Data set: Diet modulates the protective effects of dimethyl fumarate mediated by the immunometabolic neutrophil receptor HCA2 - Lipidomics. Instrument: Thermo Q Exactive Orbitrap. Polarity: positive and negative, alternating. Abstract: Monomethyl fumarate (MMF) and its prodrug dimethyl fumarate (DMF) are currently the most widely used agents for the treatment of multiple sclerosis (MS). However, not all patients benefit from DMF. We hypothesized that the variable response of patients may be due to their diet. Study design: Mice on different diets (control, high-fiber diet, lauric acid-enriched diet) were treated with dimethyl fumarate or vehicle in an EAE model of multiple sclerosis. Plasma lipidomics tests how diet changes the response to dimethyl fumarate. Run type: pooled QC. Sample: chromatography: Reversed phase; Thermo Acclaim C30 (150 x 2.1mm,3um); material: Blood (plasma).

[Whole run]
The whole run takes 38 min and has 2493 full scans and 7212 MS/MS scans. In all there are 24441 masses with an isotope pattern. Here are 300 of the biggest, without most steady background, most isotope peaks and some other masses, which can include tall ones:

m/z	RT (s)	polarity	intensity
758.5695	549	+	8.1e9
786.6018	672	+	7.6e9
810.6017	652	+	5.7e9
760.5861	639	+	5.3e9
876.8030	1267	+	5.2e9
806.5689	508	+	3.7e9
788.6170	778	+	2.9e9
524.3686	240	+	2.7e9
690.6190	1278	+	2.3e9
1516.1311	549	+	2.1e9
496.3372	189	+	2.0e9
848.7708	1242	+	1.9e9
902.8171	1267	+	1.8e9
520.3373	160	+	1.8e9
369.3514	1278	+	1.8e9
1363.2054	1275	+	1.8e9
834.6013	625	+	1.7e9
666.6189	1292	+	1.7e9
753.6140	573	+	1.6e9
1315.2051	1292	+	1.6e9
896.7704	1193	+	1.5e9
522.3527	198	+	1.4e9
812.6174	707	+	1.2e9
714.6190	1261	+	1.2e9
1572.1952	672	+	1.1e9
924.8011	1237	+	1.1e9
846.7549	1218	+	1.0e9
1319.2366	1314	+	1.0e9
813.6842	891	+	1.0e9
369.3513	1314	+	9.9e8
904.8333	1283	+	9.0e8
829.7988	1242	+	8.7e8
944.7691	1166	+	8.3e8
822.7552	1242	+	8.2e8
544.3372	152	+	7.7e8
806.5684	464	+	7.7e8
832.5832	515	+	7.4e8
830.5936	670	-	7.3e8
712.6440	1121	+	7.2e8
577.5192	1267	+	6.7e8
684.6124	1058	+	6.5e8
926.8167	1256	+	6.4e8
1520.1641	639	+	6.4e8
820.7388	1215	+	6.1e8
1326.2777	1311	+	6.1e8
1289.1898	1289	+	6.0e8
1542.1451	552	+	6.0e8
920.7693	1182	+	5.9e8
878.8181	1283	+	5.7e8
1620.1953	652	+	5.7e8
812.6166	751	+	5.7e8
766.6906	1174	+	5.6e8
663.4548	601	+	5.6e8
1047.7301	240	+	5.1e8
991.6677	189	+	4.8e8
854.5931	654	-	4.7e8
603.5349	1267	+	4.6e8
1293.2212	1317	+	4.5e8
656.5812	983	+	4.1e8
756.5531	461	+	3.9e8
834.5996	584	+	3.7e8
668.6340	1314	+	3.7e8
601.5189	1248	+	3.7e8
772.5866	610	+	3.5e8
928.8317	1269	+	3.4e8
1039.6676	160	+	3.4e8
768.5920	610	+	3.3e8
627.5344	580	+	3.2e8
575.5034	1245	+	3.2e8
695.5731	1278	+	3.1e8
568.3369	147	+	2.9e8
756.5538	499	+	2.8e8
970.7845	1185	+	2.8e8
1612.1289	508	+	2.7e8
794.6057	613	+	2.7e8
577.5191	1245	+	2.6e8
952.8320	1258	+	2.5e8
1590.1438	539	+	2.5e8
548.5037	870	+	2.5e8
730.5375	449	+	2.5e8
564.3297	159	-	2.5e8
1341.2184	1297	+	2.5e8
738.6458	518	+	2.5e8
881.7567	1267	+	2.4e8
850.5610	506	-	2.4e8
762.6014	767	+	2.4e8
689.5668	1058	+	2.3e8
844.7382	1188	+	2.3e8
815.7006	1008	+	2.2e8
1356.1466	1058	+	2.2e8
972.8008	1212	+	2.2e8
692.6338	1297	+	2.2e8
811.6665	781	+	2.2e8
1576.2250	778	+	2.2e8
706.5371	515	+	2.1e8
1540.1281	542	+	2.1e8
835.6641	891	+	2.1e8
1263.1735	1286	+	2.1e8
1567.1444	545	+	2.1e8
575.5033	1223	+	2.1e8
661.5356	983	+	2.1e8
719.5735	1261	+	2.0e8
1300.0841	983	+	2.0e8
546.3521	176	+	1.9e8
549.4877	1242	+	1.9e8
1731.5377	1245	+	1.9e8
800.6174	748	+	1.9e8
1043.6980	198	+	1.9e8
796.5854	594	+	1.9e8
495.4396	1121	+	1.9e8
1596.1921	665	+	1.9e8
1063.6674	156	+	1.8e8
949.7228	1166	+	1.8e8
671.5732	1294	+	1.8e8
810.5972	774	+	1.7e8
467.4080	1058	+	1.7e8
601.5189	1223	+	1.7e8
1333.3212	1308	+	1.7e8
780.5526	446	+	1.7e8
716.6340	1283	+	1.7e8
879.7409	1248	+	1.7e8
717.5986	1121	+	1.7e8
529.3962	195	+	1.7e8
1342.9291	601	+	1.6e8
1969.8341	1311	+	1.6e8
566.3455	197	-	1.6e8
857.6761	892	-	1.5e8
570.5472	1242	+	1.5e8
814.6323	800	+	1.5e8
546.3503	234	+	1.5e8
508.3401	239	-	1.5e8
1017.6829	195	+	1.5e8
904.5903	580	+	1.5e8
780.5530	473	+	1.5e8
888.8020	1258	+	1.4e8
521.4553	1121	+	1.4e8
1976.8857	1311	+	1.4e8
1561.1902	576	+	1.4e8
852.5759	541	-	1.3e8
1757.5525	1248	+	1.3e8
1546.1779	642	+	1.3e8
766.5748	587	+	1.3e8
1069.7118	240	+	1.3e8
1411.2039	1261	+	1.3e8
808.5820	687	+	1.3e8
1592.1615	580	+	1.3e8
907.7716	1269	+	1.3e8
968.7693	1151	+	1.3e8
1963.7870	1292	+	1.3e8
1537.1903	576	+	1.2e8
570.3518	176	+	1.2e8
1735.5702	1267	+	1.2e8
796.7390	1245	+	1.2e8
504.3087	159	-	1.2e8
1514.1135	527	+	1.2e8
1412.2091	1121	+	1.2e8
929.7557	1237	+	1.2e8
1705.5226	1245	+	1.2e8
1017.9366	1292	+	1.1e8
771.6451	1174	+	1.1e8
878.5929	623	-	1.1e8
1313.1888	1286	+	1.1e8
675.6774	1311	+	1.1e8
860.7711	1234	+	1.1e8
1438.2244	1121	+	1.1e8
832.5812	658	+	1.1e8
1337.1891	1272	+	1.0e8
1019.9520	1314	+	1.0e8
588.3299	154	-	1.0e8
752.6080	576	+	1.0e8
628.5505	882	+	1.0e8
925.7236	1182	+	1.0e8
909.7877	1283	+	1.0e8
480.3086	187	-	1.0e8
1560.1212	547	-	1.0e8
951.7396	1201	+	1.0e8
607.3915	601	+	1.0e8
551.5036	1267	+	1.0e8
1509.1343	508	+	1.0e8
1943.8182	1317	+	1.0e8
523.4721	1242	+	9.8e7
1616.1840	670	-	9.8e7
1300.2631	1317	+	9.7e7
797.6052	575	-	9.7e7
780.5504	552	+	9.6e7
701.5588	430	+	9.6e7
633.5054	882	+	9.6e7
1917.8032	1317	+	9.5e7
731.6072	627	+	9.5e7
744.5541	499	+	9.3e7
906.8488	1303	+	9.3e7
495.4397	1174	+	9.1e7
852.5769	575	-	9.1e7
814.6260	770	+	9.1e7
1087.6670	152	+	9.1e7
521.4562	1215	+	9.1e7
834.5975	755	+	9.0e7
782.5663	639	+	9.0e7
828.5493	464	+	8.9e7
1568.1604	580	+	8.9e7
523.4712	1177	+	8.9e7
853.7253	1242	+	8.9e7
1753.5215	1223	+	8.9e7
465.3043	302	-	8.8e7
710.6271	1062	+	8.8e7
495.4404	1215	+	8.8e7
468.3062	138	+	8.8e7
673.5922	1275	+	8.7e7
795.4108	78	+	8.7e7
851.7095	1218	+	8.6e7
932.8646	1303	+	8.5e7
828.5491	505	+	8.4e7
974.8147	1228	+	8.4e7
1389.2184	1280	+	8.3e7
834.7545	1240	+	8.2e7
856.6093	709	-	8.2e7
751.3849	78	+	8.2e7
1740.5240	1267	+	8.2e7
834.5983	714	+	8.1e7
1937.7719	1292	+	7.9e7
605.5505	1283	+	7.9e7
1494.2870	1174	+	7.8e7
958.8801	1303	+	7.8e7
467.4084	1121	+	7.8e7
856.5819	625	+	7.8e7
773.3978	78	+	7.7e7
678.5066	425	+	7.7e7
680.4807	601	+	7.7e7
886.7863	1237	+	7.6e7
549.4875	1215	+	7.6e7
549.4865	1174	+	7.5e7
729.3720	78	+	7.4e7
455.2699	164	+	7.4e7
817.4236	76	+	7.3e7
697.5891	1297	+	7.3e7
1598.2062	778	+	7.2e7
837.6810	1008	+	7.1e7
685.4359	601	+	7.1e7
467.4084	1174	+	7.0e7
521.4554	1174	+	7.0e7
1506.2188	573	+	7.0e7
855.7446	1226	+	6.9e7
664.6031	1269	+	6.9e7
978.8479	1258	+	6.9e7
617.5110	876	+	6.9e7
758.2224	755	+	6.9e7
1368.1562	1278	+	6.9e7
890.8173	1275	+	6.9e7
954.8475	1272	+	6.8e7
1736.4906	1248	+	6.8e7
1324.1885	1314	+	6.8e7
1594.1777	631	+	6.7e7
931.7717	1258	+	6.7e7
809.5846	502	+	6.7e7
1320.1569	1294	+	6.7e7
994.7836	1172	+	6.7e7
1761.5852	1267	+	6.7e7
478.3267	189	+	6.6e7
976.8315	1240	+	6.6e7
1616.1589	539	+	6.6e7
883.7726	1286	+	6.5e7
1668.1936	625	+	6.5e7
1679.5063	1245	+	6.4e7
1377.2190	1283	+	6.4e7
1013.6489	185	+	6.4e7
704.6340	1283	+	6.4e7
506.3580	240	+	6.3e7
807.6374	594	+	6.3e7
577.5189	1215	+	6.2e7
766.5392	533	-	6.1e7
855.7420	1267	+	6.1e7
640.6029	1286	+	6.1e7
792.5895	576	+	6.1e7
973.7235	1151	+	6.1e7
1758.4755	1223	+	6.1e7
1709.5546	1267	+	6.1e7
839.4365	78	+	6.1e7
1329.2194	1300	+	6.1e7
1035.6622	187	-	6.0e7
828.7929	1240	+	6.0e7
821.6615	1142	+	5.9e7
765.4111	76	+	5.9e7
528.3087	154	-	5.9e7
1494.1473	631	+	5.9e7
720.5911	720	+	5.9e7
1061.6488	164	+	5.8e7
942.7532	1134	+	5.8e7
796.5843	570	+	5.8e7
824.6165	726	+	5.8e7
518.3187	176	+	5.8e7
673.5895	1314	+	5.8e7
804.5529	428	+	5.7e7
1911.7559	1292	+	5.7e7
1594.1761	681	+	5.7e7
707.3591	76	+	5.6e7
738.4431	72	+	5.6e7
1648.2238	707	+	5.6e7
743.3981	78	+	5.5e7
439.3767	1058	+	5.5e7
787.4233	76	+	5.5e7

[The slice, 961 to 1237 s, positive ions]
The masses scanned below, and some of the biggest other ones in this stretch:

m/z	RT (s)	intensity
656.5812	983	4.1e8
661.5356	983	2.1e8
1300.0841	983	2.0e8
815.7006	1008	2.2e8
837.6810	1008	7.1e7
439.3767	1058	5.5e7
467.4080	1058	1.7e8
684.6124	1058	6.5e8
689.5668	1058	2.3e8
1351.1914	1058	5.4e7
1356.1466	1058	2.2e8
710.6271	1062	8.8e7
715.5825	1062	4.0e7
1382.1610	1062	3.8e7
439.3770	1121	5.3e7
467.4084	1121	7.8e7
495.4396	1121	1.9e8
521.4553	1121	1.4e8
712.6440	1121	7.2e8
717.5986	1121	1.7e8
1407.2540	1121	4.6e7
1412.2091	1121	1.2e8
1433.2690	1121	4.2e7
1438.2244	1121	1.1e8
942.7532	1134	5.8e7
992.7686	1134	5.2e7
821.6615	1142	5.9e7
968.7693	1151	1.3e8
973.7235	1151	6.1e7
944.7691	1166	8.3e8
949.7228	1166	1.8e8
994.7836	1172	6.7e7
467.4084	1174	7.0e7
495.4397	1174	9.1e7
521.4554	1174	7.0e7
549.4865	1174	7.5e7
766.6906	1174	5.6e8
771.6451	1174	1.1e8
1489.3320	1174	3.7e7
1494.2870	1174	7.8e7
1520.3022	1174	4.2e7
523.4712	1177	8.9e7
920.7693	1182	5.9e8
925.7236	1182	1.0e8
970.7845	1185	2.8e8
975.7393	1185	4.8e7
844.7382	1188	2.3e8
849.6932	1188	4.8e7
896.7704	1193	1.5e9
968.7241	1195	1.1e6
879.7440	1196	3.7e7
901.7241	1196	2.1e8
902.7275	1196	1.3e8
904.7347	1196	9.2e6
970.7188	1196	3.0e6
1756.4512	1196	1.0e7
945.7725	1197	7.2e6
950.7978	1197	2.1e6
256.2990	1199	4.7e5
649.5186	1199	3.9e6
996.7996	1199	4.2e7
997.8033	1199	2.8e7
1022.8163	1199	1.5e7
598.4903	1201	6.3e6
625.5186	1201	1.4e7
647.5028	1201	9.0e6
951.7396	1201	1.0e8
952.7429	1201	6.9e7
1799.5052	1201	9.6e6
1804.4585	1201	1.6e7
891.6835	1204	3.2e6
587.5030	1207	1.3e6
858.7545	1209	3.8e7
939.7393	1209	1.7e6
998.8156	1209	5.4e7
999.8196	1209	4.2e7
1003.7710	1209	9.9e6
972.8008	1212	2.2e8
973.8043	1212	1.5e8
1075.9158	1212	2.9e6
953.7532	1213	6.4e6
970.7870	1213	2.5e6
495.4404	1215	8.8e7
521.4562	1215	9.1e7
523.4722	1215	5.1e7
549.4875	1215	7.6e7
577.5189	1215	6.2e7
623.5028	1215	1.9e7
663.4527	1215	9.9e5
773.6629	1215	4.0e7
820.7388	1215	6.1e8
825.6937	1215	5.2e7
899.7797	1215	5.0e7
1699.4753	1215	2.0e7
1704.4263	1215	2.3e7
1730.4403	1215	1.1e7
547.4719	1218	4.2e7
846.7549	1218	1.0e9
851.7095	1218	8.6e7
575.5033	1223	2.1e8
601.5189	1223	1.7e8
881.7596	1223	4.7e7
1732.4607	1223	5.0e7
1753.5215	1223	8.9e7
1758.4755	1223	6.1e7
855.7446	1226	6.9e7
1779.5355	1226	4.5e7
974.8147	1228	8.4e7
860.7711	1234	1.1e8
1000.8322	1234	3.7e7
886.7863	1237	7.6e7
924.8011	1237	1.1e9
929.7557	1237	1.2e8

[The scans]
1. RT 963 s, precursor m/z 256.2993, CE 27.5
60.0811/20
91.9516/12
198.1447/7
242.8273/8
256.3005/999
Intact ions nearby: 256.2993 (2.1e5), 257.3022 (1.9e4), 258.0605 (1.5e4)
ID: Composition C17H38N+; not identified further.

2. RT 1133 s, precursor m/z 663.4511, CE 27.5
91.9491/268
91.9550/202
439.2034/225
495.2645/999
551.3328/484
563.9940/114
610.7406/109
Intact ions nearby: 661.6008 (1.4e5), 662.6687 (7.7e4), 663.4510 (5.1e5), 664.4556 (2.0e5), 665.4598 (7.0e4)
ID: [M+H]+ of C42H63O4P; probably Tris(2,4-di-tert-butylphenyl)phosphate, CC(C)(C)c1ccc(OP(=O)(Oc2ccc(C(C)(C)C)cc2C(C)(C)C)Oc2ccc(C(C)(C)C)cc2C(C)(C)C)c(C(C)(C)C)c1 or a near isomer. (p = 0.83).
Annotated peaks:
  m/z 439.2034 C26H32O4P+
  m/z 495.2645 C30H40O4P+
  m/z 551.3328 C34H48O4P+
Ranked candidates for C42H63O4P [M+H]+:
  Tris(2,4-di-tert-butylphenyl)phosphate, CC(C)(C)c1ccc(OP(=O)(Oc2ccc(C(C)(C)C)cc2C(C)(C)C)Oc2ccc(C(C)(C)C)cc2C(C)(C)C)c(C(C)(C)C)c1: 0.38
  tris(3,5-ditert-butylphenyl) phosphate, CC(C)(C)c1cc(OP(=O)(Oc2cc(C(C)(C)C)cc(C(C)(C)C)c2)Oc2cc(C(C)(C)C)cc(C(C)(C)C)c2)cc(C(C)(C)C)c1: 0.07
  something else: 0.55

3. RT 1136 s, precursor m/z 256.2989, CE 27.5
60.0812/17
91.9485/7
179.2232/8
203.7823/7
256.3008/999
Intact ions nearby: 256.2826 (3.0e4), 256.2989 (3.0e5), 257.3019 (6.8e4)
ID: Ion formula probably C17H38N+.

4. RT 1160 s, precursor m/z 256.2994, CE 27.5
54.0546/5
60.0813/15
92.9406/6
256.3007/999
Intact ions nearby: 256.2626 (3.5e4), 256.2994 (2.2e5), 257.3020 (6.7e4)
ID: Composition C17H38N+; not identified further. (p = 0.98).
Annotated peaks:
  m/z 60.0813 C3H10N+
  m/z 256.3007 C17H38N+ precursor
Ranked candidates for C17H38N [M]+:
  Trimethyltetradecylammonium, CCCCCCCCCCCCCC[N+](C)(C)C: 0.46
  something else: 0.54

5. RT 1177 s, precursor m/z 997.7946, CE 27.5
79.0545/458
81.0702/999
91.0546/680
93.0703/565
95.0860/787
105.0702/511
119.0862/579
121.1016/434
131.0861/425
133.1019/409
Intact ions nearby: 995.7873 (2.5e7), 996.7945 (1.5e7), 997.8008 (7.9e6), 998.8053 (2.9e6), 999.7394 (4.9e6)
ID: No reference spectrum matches. No formula scored well. Small ions: 133.1019 C10H13+, 131.0861 C10H11+, 121.1016 C9H13+, 119.0862 C9H11+, 105.0702 C8H9+, 95.0860 C7H11+, 93.0703 C7H9+, 91.0546 C7H7+, 81.0702 C6H9+, 79.0545 C6H7+. Often a marker: 91.0546 (benzyl or tropylium); isomers are possible.

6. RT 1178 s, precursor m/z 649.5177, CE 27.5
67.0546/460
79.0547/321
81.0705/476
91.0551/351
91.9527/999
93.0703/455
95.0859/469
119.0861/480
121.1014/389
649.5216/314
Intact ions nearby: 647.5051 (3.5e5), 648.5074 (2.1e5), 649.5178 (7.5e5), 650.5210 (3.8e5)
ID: Composition C43H69O4+; not identified further. (p = 0.94). Class: Glycerolipids. A better scan would help confirm this.
Annotated peaks:
  m/z 67.0546 C5H7+
  m/z 79.0547 C6H7+
  m/z 81.0705 C6H9+
  m/z 91.0551 C7H7+
  m/z 93.0703 C7H9+
  m/z 95.0859 C7H11+
  m/z 119.0861 C9H11+
  m/z 121.1014 C9H13+
  m/z 649.5216 C43H69O4+ precursor

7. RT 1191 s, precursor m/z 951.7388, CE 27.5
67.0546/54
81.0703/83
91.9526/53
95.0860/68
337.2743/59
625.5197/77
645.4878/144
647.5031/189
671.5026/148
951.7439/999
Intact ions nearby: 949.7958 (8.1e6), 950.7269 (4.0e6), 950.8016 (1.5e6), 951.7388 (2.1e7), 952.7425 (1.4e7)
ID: Ion formula probably C61H100NaO6+.
Annotated peaks:
  m/z 67.0546 C5H7+
  m/z 81.0703 C6H9+
  m/z 95.0860 C7H11+
  m/z 951.7439 C61H100NaO6+ precursor

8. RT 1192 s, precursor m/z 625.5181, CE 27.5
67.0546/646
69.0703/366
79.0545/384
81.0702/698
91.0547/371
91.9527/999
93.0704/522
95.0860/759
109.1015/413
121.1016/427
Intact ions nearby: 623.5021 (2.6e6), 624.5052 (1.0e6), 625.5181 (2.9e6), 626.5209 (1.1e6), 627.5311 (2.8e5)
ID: Elutes with scan 7, which has this ion among its fragments, so it may be a piece formed before the scan. Without that clue: Composition C41H69O4+; not identified further. (p = 0.99). Class: Glycerolipids.
Annotated peaks:
  m/z 67.0546 C5H7+
  m/z 69.0703 C5H9+
  m/z 79.0545 C6H7+
  m/z 81.0702 C6H9+
  m/z 91.0547 C7H7+
  m/z 93.0704 C7H9+
  m/z 95.0860 C7H11+
  m/z 109.1015 C8H13+
  m/z 121.1016 C9H13+

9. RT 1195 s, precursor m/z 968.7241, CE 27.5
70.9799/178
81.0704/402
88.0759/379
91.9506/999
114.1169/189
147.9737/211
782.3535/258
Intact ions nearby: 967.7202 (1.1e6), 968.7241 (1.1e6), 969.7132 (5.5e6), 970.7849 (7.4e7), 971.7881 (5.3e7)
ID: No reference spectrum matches. No formula scored well. Small ions: 88.0759 C4H10NO+, 81.0704 C6H9+.

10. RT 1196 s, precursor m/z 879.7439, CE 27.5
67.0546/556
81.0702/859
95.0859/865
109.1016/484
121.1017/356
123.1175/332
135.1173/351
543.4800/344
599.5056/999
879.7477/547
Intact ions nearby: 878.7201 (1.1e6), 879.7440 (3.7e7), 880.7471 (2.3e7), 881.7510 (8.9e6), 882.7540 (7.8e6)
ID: Ion formula probably C57H99O6+.
Annotated peaks:
  m/z 67.0546 C5H7+
  m/z 81.0702 C6H9+
  m/z 95.0859 C7H11+
  m/z 109.1016 C8H13+
  m/z 121.1017 C9H13+
  m/z 123.1175 C9H15+
  m/z 135.1173 C10H15+
  m/z 543.4800 C36H63O3+
  m/z 599.5056 C39H67O4+
  m/z 879.7477 C57H99O6+ precursor

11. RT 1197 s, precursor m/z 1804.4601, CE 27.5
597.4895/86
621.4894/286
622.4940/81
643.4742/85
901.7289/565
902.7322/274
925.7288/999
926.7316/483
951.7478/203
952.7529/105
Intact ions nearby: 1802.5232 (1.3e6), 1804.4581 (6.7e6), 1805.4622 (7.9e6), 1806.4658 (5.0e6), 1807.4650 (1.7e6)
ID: Ion formula probably C116H196NaO12+. Another ion of the same compound would help confirm this. Much of the strong signal is not assigned to this ion.

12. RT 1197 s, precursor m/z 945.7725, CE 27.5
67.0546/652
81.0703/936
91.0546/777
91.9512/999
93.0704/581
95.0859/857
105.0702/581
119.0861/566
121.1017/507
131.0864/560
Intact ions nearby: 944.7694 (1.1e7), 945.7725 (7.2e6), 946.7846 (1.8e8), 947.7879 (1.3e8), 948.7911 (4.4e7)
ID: Ion formula probably C61H102NO6+. What was isolated is the M+1 isotope of that ion. (p = 0.87)

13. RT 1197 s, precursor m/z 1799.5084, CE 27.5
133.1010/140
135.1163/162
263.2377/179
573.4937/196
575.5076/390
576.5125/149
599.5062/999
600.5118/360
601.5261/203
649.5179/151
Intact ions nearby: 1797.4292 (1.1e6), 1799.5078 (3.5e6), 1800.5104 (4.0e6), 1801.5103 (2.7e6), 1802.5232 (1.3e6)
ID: Composition C116H200NO12+; not identified further. Another ion of the same compound would help confirm this. Much of the strong signal is not assigned to this ion.

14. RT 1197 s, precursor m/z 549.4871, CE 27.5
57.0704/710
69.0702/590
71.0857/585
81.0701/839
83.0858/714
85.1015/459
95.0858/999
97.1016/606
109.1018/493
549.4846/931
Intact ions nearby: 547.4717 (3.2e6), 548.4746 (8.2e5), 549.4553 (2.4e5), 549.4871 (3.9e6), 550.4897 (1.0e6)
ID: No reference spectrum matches. Ranked ion formulas (unconfirmed): C35H65O4+, score 0.79. Under C35H65O4+: assigned product ions: 109.1018 C8H13+, 97.1016 C7H13+, 95.0858 C7H11+, 85.1015 C6H13+, 83.0858 C6H11+, 81.0701 C6H9+, 71.0857 C5H11+, 69.0702 C5H9+, 57.0704 C4H9+.

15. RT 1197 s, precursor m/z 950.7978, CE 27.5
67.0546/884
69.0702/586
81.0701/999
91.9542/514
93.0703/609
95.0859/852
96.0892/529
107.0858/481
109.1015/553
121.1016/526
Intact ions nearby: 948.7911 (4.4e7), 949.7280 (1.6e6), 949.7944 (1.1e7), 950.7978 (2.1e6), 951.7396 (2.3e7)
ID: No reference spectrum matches. No formula scored well. Small ions: 121.1016 C9H13+, 109.1015 C8H13+, 107.0858 C8H11+, 95.0859 C7H11+, 93.0703 C7H9+, 81.0701 C6H9+, 69.0702 C5H9+, 67.0546 C5H7+.

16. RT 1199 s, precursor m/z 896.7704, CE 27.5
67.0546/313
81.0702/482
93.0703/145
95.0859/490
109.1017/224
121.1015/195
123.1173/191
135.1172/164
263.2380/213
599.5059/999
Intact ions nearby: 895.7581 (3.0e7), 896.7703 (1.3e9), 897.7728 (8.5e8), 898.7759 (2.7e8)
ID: Appears at about the same time as scan 10, and the two masses fit one molecule, C57H98O6, as [M+H]+ there and [M+NH4]+ here. [M+NH4]+ of TG 54:6, C57H98O6 (rule-based lipid annotation).
Annotated peaks:
  m/z 67.0546 C5H7+
  m/z 81.0702 C6H9+
  m/z 93.0703 C7H9+
  m/z 95.0859 C7H11+
  m/z 109.1017 C8H13+
  m/z 121.1015 C9H13+
  m/z 123.1173 C9H15+
  m/z 135.1172 C10H15+
  m/z 263.2380 C18H31O+
  m/z 599.5059 C39H67O4+

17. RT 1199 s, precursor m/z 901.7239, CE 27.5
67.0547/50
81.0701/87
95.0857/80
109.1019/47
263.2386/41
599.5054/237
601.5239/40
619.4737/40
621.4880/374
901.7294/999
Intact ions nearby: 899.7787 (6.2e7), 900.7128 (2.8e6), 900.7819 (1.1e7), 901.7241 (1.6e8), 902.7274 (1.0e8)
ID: Elutes with scan 16, and together they fit one molecule, C57H98O6, as [M+NH4]+ there and [M+Na]+ here. That would make the ion C57H98NaO6+.
Annotated peaks:
  m/z 67.0547 C5H7+
  m/z 81.0701 C6H9+
  m/z 95.0857 C7H11+
  m/z 109.1019 C8H13+
  m/z 263.2386 C18H31O+
  m/z 601.5239 C39H69O4+
  m/z 901.7294 C57H98NaO6+ precursor

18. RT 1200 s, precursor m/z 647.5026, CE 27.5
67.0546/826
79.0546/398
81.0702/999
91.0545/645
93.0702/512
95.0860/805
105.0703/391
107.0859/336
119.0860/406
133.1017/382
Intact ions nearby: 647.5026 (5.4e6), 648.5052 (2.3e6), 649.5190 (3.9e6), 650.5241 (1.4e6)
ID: Comes out with scan 7, whose fragments include this mass, so it may be a piece broken off in the ion source. From this scan alone: Ion C43H67O4+, likely [M+H-H2O]+ of C43H68O5; structure open. (p = 0.88).
Annotated peaks:
  m/z 67.0546 C5H7+
  m/z 79.0546 C6H7+
  m/z 81.0702 C6H9+
  m/z 91.0545 C7H7+
  m/z 93.0702 C7H9+
  m/z 95.0860 C7H11+
  m/z 105.0703 C8H9+
  m/z 107.0859 C8H11+
  m/z 119.0860 C9H11+
  m/z 133.1017 C10H13+

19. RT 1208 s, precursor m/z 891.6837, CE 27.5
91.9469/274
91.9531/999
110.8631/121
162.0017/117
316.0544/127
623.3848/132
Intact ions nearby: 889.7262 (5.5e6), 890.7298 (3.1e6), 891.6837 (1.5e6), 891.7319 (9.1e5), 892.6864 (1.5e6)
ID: Ion formula probably C55H96KO6+. Another ion of the same compound would help confirm this. Much of the strong signal is not assigned to this ion.

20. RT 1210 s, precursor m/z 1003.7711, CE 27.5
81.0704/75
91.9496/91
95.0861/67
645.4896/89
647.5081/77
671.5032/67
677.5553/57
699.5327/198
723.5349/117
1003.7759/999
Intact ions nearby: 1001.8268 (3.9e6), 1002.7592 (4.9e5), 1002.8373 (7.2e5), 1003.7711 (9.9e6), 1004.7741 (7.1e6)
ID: Ion formula probably C65H104NaO6+.
Annotated peaks:
  m/z 81.0704 C6H9+
  m/z 95.0861 C7H11+
  m/z 647.5081 C43H67O4+
  m/z 1003.7759 C65H104NaO6+ precursor

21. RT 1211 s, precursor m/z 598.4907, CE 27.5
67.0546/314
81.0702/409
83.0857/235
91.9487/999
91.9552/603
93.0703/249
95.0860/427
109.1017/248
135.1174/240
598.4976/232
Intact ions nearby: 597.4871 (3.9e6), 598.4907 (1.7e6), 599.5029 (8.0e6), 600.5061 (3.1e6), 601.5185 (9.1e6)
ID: Ion formula probably C39H65O4+. What was isolated is the M+1 isotope of that ion. (p = 0.81)

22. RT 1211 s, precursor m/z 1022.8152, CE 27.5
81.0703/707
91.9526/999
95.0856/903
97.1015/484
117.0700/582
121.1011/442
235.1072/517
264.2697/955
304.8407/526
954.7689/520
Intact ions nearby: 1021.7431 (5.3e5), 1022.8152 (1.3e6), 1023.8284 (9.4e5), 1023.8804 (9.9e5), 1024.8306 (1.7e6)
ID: Ion formula probably C67H108NO6+. A better scan would help confirm this. (p = 0.77).
Annotated peaks:
  m/z 81.0703 C6H9+
  m/z 95.0856 C7H11+
  m/z 97.1015 C7H13+
  m/z 117.0700 C9H9+
  m/z 121.1011 C9H13+
  m/z 264.2697 C18H34N+
  m/z 954.7689 C66H100NO3+

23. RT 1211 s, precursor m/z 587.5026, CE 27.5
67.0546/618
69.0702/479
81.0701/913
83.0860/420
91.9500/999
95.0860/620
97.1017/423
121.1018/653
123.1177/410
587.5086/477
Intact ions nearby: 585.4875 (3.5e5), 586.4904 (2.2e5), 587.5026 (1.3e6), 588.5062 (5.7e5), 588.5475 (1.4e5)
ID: Composition C38H67O4+; not identified further. A better scan would help confirm this. (p = 0.95).
Annotated peaks:
  m/z 67.0546 C5H7+
  m/z 69.0702 C5H9+
  m/z 81.0701 C6H9+
  m/z 83.0860 C6H11+
  m/z 95.0860 C7H11+
  m/z 97.1017 C7H13+
  m/z 121.1018 C9H13+
  m/z 123.1177 C9H15+
  m/z 587.5086 C38H67O4+ precursor

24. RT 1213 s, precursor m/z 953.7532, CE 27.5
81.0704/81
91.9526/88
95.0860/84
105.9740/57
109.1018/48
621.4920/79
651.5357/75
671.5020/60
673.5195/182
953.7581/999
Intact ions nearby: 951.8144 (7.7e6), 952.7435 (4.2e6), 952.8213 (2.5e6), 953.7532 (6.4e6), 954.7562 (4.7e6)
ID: Ion C61H102NaO6+, likely [M+Na]+ of C61H102O6; structure open. A better scan would help confirm this. (p = 0.90).
Annotated peaks:
  m/z 81.0704 C6H9+
  m/z 95.0860 C7H11+
  m/z 109.1018 C8H13+
  m/z 953.7581 C61H102NaO6+ precursor

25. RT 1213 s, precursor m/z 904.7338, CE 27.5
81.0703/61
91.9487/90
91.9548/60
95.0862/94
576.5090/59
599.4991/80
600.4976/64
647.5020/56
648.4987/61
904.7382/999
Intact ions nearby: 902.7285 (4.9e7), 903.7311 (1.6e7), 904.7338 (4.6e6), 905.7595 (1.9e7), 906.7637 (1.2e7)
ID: Ion formula probably C56H99NNaO6+. Another ion of the same compound would help confirm this. (p = 0.63).
Annotated peaks:
  m/z 81.0703 C6H9+
  m/z 95.0862 C7H11+
  m/z 599.4991 C37H68NaO4+
  m/z 647.5020 C41H68NaO4+
  m/z 648.4987 C40H67NNaO4+
  m/z 904.7382 C56H99NNaO6+ precursor

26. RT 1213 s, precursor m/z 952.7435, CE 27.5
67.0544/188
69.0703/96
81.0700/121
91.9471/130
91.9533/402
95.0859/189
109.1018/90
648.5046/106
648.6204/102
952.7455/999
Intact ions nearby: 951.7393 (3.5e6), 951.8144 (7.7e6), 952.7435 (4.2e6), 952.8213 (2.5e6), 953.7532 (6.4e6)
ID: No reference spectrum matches. No formula scored well. Small ions: 109.1018 C8H13+, 95.0859 C7H11+, 81.0700 C6H9+, 69.0703 C5H9+, 67.0544 C5H7+.

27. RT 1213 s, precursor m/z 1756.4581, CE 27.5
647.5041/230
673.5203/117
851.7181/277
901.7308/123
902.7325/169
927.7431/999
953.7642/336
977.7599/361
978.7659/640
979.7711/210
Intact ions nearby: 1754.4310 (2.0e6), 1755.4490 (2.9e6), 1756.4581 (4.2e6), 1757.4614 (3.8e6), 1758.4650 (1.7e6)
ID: Ion formula probably C112H196NaO12+. Another ion of the same compound would help confirm this. Much of the strong signal is not assigned to this ion.

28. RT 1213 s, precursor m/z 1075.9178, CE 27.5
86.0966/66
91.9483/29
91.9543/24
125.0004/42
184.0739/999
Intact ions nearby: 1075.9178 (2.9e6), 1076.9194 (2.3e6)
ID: [M+H]+ of C65H123N2O7P; a weak lead is CCCCCC=CCC=CCCCCCCCCCCCC(=O)NC(COP(=O)([O-])OCC[N+](C)(C)C)C(C=CCCCCCCCCCCCCC)OC(=O)CCCCCCCCCC=CCCCCCCCC or something close to it. (p = 0.51).
Annotated peaks:
  m/z 86.0966 C5H12N+
  m/z 125.0004 C2H6O4P+
  m/z 184.0739 C5H15NO4P+

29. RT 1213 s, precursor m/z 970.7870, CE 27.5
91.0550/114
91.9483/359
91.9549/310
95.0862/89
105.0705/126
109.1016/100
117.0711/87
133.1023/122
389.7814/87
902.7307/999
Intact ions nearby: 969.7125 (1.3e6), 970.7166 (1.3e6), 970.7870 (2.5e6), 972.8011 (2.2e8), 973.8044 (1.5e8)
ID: Ion formula probably C63H104NO6+. A better scan would help confirm this. (p = 0.75).
Annotated peaks:
  m/z 91.0550 C7H7+
  m/z 95.0862 C7H11+
  m/z 105.0705 C8H9+
  m/z 109.1016 C8H13+
  m/z 117.0711 C9H9+
  m/z 133.1023 C10H13+
  m/z 902.7307 C58H96NO6+

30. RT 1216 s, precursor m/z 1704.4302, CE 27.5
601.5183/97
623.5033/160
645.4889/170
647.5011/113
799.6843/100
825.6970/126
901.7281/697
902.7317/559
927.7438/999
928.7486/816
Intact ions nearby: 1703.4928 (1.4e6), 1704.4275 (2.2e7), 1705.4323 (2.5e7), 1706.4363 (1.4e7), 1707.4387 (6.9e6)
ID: Ion formula probably C108H192NaO12+. Another ion of the same compound would help confirm this. Much of the strong signal is not assigned to this ion.

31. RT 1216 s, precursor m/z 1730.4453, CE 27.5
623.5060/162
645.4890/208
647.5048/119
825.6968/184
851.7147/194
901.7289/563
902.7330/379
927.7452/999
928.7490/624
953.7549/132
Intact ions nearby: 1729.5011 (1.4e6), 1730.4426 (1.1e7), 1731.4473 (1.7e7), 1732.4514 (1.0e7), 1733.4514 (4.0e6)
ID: Ion formula probably C112H193O12+. Another ion of the same compound would help confirm this. Much of the strong signal is not assigned to this ion.

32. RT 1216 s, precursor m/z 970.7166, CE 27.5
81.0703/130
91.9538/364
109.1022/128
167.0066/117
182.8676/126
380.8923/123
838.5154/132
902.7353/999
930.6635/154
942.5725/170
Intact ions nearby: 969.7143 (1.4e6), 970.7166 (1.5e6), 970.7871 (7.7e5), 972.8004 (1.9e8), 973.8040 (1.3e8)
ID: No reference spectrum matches. No formula scored well. Small ions: 109.1022 C8H13+, 81.0703 C6H9+.

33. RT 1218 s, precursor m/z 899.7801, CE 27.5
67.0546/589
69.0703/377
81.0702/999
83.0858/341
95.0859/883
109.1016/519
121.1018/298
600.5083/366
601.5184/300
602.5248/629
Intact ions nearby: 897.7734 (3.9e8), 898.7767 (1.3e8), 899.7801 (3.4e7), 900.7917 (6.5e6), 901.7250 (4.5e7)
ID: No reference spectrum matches. No formula scored well. Small ions: 121.1018 C9H13+, 109.1016 C8H13+, 95.0859 C7H11+, 83.0858 C6H11+, 81.0702 C6H9+, 69.0703 C5H9+, 67.0546 C5H7+.

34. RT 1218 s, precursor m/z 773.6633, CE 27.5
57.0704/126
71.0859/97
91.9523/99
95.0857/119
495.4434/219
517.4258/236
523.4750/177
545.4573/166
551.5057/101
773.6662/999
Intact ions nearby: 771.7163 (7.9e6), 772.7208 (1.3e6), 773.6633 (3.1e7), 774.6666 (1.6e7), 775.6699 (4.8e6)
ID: Ion C47H90NaO6+, likely [M+Na]+ of C47H90O6; structure open. (p = 0.86).
Annotated peaks:
  m/z 57.0704 C4H9+
  m/z 71.0859 C5H11+
  m/z 95.0857 C7H11+
  m/z 517.4258 C31H58NaO4+
  m/z 545.4573 C33H62NaO4+
  m/z 773.6662 C47H90NaO6+ precursor

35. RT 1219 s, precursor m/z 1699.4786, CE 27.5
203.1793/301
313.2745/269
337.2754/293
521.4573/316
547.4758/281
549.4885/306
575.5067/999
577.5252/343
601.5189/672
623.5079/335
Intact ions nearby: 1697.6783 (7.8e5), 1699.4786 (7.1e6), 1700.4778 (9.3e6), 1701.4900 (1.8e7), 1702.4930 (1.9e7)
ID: Ion formula probably C108H196NO12+. Another ion of the same compound would help confirm this. Much of the strong signal is not assigned to this ion.

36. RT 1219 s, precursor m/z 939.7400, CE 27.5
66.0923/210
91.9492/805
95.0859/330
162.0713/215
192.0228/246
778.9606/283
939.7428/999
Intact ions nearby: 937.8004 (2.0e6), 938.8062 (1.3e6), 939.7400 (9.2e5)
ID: Ion formula probably C60H100NaO6+. Another ion of the same compound would help confirm this. Much of the strong signal is not assigned to this ion.

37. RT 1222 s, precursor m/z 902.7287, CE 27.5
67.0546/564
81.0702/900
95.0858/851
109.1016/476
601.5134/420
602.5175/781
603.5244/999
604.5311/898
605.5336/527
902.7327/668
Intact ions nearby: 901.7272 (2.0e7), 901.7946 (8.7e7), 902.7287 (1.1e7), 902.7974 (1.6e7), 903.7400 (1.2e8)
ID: Ion formula probably C57H98NaO6+. What was isolated is the M+1 isotope of that ion. (p = 0.84) The spectrum may be mixed.

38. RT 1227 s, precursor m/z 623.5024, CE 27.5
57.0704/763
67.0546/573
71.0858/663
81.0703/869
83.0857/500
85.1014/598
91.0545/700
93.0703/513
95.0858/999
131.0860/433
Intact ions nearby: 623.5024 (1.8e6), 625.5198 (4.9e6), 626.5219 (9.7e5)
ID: Ion formula probably C41H67O4+.
Annotated peaks:
  m/z 57.0704 C4H9+
  m/z 67.0546 C5H7+
  m/z 71.0858 C5H11+
  m/z 81.0703 C6H9+
  m/z 83.0857 C6H11+
  m/z 85.1014 C6H13+
  m/z 91.0545 C7H7+
  m/z 93.0703 C7H9+
  m/z 95.0858 C7H11+
  m/z 131.0860 C10H11+

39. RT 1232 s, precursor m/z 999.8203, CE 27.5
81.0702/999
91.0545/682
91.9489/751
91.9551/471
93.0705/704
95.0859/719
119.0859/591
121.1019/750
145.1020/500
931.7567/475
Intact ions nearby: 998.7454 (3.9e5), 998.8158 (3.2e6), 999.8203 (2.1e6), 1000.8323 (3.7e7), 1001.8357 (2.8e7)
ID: Composition C65H108NO6+; not identified further. What was isolated is the M+1 isotope of that ion. (p = 0.97)

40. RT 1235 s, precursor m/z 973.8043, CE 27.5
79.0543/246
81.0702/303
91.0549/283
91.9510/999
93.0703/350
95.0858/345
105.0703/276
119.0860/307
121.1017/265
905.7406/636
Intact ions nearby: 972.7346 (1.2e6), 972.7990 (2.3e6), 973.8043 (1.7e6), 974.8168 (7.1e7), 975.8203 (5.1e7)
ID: Composition C63H106NO6+; not identified further. (p = 0.96) Class: Glycerolipids. What was isolated is the M+1 isotope of that ion.

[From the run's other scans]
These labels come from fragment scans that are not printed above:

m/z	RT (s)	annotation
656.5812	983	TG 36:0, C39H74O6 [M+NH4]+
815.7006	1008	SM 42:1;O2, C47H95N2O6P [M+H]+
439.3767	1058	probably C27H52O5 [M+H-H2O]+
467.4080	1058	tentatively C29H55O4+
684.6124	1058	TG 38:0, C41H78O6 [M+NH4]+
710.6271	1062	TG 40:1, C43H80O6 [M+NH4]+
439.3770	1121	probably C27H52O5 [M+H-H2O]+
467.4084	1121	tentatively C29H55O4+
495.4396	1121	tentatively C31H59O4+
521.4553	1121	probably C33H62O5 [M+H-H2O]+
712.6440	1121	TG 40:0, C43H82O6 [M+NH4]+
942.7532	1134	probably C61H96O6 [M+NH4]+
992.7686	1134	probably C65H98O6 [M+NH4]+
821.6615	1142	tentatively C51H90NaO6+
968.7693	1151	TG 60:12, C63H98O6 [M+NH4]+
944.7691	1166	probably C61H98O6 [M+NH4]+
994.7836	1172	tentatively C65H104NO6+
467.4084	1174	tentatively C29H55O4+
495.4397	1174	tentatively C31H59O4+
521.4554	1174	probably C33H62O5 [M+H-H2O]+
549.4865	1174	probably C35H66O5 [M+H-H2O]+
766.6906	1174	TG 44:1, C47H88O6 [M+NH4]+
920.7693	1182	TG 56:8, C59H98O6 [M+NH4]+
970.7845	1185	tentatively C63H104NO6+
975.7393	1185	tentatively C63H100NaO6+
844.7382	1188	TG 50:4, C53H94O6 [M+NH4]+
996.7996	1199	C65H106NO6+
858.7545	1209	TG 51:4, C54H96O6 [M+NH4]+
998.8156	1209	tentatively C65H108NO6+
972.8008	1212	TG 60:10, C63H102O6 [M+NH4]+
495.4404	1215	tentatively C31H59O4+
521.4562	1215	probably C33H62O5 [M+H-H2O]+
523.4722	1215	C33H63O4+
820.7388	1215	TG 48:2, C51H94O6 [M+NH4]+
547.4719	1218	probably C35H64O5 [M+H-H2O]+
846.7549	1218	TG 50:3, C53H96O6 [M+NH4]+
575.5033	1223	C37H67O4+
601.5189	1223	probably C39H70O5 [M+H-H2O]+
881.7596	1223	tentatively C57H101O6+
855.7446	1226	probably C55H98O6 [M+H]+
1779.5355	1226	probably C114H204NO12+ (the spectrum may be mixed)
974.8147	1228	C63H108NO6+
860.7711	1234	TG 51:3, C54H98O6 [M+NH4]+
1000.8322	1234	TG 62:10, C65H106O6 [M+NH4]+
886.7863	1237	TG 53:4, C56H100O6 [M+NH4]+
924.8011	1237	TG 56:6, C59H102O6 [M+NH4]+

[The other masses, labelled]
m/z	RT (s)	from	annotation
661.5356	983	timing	probably [M+Na]+ of the molecule that gives 656.5812 (TG 36:0)
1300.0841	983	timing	probably [2M+Na]+ of the molecule that gives 656.5812 (TG 36:0)
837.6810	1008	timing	probably [M+Na]+ of the molecule that gives 815.7006 (SM 42:1;O2)
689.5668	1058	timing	probably [M+Na]+ of the molecule that gives 684.6124 (TG 38:0)
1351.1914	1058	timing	probably [2M+NH4]+ of the molecule that gives 684.6124 (TG 38:0)
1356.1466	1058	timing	probably [2M+Na]+ of the molecule that gives 684.6124 (TG 38:0)
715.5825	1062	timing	probably [M+Na]+ of the molecule that gives 710.6271 (TG 40:1)
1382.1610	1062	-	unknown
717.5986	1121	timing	probably [M+Na]+ of the molecule that gives 712.6440 (TG 40:0)
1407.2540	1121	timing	probably [2M+NH4]+ of the molecule that gives 712.6440 (TG 40:0)
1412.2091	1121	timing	probably [2M+Na]+ of the molecule that gives 712.6440 (TG 40:0)
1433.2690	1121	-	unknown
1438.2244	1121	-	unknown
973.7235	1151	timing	probably [M+Na]+ of the molecule that gives 968.7693 (TG 60:12)
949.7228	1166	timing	probably [M+Na]+ of the molecule that gives 944.7691 (C61H98O6)
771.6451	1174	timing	probably [M+Na]+ of the molecule that gives 766.6906 (TG 44:1)
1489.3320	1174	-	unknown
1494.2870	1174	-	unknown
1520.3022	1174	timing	probably [2M+Na]+ of the molecule that gives 766.6906 (TG 44:1)
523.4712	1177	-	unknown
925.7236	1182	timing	probably [M+Na]+ of the molecule that gives 920.7693 (TG 56:8)
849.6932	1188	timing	probably [M+Na]+ of the molecule that gives 844.7382 (TG 50:4)
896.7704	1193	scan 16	TG 54:6, C57H98O6 [M+NH4]+
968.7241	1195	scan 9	unknown
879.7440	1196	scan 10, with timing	probably [M+H]+ of the molecule that gives 896.7704 (TG 54:6)
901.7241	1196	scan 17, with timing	probably [M+Na]+ of the molecule that gives 896.7704 (TG 54:6)
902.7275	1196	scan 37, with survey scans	probably an isotope peak of 901.7241
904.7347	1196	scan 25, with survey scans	probably an isotope peak of 901.7241, and not the ion that its scan alone suggests
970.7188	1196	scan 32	unknown
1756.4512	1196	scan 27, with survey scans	probably an isotope peak of 1754.4426, and not the ion that its scan alone suggests
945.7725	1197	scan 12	perhaps an isotope peak of C61H102NO6+
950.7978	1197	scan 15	unknown
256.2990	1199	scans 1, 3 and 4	probably C17H38N+
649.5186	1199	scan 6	probably C43H69O4+
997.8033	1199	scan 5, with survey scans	probably an isotope peak of 996.7996
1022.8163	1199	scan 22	tentatively C67H108NO6+
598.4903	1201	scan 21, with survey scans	probably an isotope peak of 597.4872
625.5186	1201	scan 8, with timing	C41H69O4+, probably an in-source fragment of the molecule that gives 951.7396 (tentatively C61H100NaO6+)
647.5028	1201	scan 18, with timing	C43H67O4+, probably an in-source fragment of the molecule that gives 951.7396 (tentatively C61H100NaO6+)
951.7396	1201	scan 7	tentatively C61H100NaO6+
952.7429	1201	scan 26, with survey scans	probably an isotope peak of 951.7396
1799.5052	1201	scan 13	probably C116H200NO12+ (the spectrum may be mixed)
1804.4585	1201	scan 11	tentatively C116H196NaO12+ (the spectrum may be mixed)
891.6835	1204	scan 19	tentatively C55H96KO6+ (the spectrum may be mixed)
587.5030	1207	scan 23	probably C38H67O4+
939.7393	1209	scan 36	tentatively C60H100NaO6+ (the spectrum may be mixed)
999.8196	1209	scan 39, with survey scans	probably an isotope peak of 998.8156
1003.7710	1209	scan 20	tentatively C65H104NaO6+
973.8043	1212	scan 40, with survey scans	probably an isotope peak of 972.8008
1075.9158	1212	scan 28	tentatively CCCCCC=CCC=CCCCCCCCCCCCC(=O)NC(COP(=O)([O-])OCC[N+](C)(C)C)C(C=CCCCCCCCCCCCCC)OC(=O)CCCCCCCCCC=CCCCCCCCC or an isomer, C65H123N2O7P [M+H]+
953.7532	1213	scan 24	probably C61H102O6 [M+Na]+
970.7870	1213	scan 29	tentatively C63H104NO6+
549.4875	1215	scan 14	unknown
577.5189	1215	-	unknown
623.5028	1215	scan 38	tentatively C41H67O4+
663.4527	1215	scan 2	likely Tris(2,4-di-tert-butylphenyl)phosphate or an isomer, C42H63O4P [M+H]+, usually a lab contaminant
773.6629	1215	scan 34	probably C47H90O6 [M+Na]+
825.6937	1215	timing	probably [M+Na]+ of the molecule that gives 820.7388 (TG 48:2)
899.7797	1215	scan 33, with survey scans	probably an isotope peak of 896.7704
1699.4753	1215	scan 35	tentatively C108H196NO12+ (the spectrum may be mixed)
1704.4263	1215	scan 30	tentatively C108H192NaO12+ (the spectrum may be mixed)
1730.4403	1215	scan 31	tentatively C112H193O12+ (the spectrum may be mixed)
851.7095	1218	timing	probably [M+Na]+ of the molecule that gives 846.7549 (TG 50:3)
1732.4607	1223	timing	probably [2M+Na]+ of the molecule that gives 855.7446 (C55H98O6)
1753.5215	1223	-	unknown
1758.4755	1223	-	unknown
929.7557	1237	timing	probably [M+Na]+ of the molecule that gives 924.8011 (TG 56:6)

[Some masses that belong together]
- At 983 s, 3 masses probably come from one molecule, TG 36:0 (C39H74O6): 656.5812 [M+NH4]+, 661.5356 [M+Na]+ and 1300.0841 [2M+Na]+.
- At 1008 s, 2 masses probably come from one molecule, SM 42:1;O2 (C47H95N2O6P): 815.7006 [M+H]+ and 837.6810 [M+Na]+.
- At 1058 s, 4 masses probably come from one molecule, TG 38:0 (C41H78O6): 684.6124 [M+NH4]+, 689.5668 [M+Na]+, 1356.1466 [2M+Na]+ and 1351.1914 [2M+NH4]+.
- At 1062 s, 2 masses probably come from one molecule, TG 40:1 (C43H80O6): 710.6271 [M+NH4]+ and 715.5825 [M+Na]+.
- At 1121 s, 4 masses probably come from one molecule, TG 40:0 (C43H82O6): 712.6440 [M+NH4]+, 717.5986 [M+Na]+, 1412.2091 [2M+Na]+ and 1407.2540 [2M+NH4]+.
- At 1151 s, 2 masses probably come from one molecule, TG 60:12 (C63H98O6): 968.7693 [M+NH4]+ and 973.7235 [M+Na]+.
- At 1166 s, 2 masses probably come from one molecule, C61H98O6: 944.7691 [M+NH4]+ and 949.7228 [M+Na]+.
- At 1174 s, 3 masses probably come from one molecule, TG 44:1 (C47H88O6): 766.6906 [M+NH4]+, 771.6451 [M+Na]+ and 1520.3022 [2M+Na]+.
- At 1182 s, 2 masses probably come from one molecule, TG 56:8 (C59H98O6): 920.7693 [M+NH4]+ and 925.7236 [M+Na]+.
- At 1188 s, 2 masses probably come from one molecule, TG 50:4 (C53H94O6): 844.7382 [M+NH4]+ and 849.6932 [M+Na]+.
- At 1193 s, 3 masses probably come from one molecule, TG 54:6 (C57H98O6): 896.7704 [M+NH4]+, 879.7440 [M+H]+ and 901.7241 [M+Na]+.
- At 1215 s, 2 masses probably come from one molecule, TG 48:2 (C51H94O6): 820.7388 [M+NH4]+ and 825.6937 [M+Na]+.
- At 1218 s, 2 masses probably come from one molecule, TG 50:3 (C53H96O6): 846.7549 [M+NH4]+ and 851.7095 [M+Na]+.
- At 1226 s, 2 masses probably come from one molecule, C55H98O6: 855.7446 [M+H]+ and 1732.4607 [2M+Na]+.
- At 1237 s, 2 masses probably come from one molecule, TG 56:6 (C59H102O6): 924.8011 [M+NH4]+ and 929.7557 [M+Na]+.